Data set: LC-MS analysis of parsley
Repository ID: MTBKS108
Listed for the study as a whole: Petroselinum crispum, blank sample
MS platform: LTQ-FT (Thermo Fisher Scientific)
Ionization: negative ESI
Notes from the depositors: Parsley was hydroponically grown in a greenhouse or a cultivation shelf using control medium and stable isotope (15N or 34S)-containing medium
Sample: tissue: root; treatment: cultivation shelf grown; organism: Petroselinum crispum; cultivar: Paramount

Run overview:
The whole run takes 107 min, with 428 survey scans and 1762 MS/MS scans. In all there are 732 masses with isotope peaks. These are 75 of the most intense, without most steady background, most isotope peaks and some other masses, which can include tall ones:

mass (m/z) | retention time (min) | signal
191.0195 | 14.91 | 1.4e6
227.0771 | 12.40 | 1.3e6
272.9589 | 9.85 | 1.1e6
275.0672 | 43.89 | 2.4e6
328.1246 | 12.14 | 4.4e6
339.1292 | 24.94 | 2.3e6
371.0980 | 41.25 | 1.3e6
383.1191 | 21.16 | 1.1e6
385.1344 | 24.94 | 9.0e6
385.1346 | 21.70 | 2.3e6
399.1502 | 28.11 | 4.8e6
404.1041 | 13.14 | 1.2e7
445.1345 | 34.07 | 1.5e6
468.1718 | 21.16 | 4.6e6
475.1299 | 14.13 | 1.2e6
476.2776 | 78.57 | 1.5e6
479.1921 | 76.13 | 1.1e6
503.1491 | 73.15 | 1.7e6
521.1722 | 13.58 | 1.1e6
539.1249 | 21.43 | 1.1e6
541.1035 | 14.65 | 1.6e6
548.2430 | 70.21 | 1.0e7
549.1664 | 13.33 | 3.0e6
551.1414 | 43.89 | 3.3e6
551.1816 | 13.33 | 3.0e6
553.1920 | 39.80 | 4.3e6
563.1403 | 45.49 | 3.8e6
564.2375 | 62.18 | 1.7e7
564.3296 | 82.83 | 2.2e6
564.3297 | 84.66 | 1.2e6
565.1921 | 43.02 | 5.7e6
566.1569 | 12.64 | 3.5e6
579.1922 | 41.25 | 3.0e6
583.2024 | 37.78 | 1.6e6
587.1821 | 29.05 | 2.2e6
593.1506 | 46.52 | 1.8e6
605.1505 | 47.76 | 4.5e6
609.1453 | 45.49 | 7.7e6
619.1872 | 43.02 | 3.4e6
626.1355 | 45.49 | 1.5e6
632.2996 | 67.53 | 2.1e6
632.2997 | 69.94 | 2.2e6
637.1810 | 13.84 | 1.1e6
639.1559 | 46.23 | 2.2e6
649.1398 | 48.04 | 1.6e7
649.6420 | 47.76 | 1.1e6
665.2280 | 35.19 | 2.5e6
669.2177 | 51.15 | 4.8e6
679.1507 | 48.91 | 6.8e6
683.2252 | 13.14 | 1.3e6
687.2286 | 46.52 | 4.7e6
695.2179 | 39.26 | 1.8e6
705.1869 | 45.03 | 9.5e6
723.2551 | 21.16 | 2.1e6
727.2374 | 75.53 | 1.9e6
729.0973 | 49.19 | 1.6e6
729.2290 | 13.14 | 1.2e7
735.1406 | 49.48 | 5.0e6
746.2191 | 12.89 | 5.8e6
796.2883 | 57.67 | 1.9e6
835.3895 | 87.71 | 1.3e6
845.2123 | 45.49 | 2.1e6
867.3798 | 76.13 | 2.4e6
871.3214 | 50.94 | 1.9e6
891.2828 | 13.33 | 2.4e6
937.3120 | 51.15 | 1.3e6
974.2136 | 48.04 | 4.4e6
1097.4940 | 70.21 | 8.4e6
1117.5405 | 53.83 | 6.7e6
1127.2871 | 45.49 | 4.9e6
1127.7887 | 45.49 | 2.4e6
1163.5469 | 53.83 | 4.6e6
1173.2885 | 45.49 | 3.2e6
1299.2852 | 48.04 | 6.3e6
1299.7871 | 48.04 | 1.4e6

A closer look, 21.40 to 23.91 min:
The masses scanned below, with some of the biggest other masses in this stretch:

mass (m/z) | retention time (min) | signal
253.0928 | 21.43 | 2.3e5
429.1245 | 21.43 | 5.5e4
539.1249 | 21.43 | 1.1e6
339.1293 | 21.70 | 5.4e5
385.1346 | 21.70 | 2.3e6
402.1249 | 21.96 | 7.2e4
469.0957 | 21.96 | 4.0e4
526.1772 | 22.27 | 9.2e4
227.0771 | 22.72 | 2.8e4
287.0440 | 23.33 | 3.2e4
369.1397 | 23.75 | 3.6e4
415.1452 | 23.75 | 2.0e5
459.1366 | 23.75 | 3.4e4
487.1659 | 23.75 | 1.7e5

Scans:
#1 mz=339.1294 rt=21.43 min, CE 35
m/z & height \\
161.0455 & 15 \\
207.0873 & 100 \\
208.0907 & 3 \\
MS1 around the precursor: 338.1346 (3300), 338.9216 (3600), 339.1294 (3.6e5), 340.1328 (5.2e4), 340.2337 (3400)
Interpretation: Ion formula C13H23O10-; adduct and structure open. (p = 0.94). Likely class: Organooxygen compounds.
Peak assignments:
  161.0455 C6H9O5- (C7H14O5 lost)
  207.0873 C8H15O6- (C5H8O4 lost)

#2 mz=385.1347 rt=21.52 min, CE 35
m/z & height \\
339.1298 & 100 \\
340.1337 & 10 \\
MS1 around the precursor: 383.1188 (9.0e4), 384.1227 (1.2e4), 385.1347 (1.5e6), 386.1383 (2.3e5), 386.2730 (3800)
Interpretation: Ion formula C14H25O12-; adduct and structure open. (p = 0.91). Likely class: Organooxygen compounds. This ion alone may not settle the call.
Peak assignments:
  339.1298 C13H23O10- (CH2O2 lost)

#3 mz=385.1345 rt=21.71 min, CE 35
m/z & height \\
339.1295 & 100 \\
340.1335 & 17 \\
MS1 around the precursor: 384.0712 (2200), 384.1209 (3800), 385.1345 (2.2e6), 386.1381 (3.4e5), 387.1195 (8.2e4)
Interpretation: Ion formula C14H25O12-; adduct and structure open. (p = 0.93). Likely class: Organooxygen compounds. This ion alone may not settle the call.
Peak assignments:
  339.1295 C13H23O10- (CH2O2 lost)

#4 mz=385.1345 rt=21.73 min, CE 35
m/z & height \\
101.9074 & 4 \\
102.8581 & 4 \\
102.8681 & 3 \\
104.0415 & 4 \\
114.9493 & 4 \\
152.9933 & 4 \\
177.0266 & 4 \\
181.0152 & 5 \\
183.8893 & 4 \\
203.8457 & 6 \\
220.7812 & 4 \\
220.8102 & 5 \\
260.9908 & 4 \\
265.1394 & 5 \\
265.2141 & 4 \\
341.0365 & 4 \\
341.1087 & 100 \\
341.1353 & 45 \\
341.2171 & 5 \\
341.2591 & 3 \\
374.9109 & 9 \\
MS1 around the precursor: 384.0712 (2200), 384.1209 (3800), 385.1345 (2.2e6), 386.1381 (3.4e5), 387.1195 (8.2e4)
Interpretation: Ion formula C14H25O12-; adduct and structure open. (p = 0.93). Likely class: Organooxygen compounds. This ion alone may not settle the call.
Peak assignments:
  181.0152 C8H5O5-
  341.1087 C12H21O11- (C2H4O lost)

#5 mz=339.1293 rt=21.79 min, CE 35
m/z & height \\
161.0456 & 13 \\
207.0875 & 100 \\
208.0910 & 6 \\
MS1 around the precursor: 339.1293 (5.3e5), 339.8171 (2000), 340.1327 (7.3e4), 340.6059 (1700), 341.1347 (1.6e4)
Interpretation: This mass peaks at the same time as that of scan 2, which has this ion among its fragments, so it may be a piece broken off in the ion source. Without that clue: Ion formula C13H23O10-; adduct and structure open. (p = 0.94).
Peak assignments:
  161.0456 C6H9O5- (C7H14O5 lost)
  207.0875 C8H15O6- (C5H8O4 lost)

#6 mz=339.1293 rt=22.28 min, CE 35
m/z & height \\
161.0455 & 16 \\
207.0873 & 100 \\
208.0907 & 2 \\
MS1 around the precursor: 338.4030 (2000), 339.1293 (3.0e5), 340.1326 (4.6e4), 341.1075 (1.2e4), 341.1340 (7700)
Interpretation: This mass peaks at the same time as that of scan 2, whose fragments include this mass, so it may be a piece broken off in the ion source. Without that clue: Ion formula C13H23O10-; adduct and structure open. (p = 0.94). Likely class: Organooxygen compounds.
Peak assignments:
  161.0455 C6H9O5- (C7H14O5 lost)
  207.0873 C8H15O6- (C5H8O4 lost)

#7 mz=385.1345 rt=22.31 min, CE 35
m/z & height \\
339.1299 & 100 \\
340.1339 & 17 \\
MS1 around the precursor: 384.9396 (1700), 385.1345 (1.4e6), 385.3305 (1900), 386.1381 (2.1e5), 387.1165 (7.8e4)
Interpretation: Ion formula C14H25O12-; adduct and structure open. This ion alone may not settle the call. (p = 0.93).
Peak assignments:
  339.1299 C13H23O10- (CH2O2 lost)

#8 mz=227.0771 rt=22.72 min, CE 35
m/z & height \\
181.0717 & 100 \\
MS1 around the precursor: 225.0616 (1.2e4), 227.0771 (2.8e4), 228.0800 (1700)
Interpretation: Best ion formula, uncertain: C7H15O8-. This scan alone may not settle the call. (p = 0.88).
Peak assignments:
  181.0717 C6H13O6- (CH2O2 lost)

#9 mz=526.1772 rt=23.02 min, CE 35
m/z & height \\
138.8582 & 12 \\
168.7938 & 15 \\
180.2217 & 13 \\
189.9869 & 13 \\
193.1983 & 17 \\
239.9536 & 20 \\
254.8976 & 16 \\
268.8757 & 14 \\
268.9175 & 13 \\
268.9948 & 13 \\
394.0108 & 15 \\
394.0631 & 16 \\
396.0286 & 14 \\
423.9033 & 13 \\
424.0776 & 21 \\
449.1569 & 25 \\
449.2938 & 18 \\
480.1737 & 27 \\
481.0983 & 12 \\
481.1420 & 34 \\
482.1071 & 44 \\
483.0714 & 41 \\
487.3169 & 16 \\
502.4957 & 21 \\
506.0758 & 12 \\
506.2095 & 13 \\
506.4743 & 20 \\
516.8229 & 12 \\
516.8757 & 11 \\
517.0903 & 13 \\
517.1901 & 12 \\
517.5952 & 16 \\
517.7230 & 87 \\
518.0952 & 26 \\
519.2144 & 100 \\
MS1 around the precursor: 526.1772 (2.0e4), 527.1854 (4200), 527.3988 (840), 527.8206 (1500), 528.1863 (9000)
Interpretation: Best ion formula, uncertain: C20H32NO15-. Much of the strong signal is not assigned to this ion.

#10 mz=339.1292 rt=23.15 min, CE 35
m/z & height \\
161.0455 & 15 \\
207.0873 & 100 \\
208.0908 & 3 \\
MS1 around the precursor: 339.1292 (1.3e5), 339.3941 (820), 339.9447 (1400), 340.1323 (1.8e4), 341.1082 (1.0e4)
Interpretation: This mass peaks at the same time as that of scan 2, whose fragments include this mass, so it may be a piece broken off in the ion source. Without that clue: Ion formula C13H23O10-; adduct and structure open. (p = 0.94). Likely class: Organooxygen compounds.
Peak assignments:
  161.0455 C6H9O5- (C7H14O5 lost)
  207.0873 C8H15O6- (C5H8O4 lost)

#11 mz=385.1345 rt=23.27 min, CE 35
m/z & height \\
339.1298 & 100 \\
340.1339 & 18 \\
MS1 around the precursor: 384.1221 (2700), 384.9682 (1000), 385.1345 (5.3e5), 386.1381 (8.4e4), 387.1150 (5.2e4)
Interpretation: Ion formula C14H25O12-; adduct and structure open. (p = 0.92). Likely class: Organooxygen compounds. This ion alone may not settle the call.
Peak assignments:
  339.1298 C13H23O10- (CH2O2 lost)

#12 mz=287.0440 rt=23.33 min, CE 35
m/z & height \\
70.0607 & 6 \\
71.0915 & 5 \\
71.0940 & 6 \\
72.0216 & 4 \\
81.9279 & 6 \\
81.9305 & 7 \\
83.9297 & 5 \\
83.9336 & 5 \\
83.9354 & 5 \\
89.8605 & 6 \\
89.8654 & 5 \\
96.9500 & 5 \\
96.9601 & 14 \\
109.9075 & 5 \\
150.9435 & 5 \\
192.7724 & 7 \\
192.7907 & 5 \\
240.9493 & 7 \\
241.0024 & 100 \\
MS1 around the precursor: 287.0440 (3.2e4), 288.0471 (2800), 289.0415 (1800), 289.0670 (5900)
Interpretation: Likely inorganic or metal-containing ion. (p = 0.65)

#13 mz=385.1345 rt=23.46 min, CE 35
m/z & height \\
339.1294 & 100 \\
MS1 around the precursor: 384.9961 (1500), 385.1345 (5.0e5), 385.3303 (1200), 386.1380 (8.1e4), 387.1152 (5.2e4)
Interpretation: Best ion formula, uncertain: C14H25O12-. (p = 0.89). Likely class: Organooxygen compounds. This ion alone may not settle the call.
Peak assignments:
  339.1294 C13H23O10- (CH2O2 lost)

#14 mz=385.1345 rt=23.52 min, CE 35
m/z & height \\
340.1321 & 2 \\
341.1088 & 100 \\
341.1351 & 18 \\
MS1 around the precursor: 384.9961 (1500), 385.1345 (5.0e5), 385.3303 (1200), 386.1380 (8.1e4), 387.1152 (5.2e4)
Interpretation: Ranked ion formulas (unconfirmed): C27H17N2O- 0.33. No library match.

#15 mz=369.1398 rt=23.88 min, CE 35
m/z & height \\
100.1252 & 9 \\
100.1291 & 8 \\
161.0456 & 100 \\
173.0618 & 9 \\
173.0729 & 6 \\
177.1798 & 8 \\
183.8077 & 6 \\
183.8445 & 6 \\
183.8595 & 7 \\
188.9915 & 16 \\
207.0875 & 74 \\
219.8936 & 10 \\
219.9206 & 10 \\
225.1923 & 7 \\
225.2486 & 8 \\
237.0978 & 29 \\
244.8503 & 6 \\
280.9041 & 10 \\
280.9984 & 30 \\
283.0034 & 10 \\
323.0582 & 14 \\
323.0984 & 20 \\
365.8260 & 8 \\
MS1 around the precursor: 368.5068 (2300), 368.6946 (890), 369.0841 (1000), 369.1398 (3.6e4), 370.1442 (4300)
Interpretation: Best ion formula, uncertain: C14H25O11-. (p = 0.70).
Peak assignments:
  161.0456 C6H9O5-
  173.0618 C11H9O2-
  207.0875 C8H15O6- (C6H10O5 lost)
  237.0978 C9H17O7- (C5H8O4 lost)
  323.0984 C12H19O10- (C2H6O lost)

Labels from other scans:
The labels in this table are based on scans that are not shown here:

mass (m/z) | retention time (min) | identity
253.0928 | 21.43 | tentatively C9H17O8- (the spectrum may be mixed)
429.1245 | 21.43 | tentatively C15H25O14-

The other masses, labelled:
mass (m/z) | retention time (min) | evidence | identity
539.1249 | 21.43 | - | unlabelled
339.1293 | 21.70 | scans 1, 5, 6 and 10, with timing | C13H23O10-, probably an in-source fragment of the molecule that gives 385.1346 (C14H25O12-)
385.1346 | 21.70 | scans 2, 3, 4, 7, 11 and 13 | probably C14H25O12-
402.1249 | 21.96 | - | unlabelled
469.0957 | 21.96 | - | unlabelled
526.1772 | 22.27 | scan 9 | tentatively C20H32NO15- (the spectrum may be mixed)
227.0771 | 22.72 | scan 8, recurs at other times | tentatively C7H15O8- (perhaps background, or a peak's tail)
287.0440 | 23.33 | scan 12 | probably an inorganic or metal-containing ion
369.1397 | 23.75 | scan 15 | tentatively C14H25O11-
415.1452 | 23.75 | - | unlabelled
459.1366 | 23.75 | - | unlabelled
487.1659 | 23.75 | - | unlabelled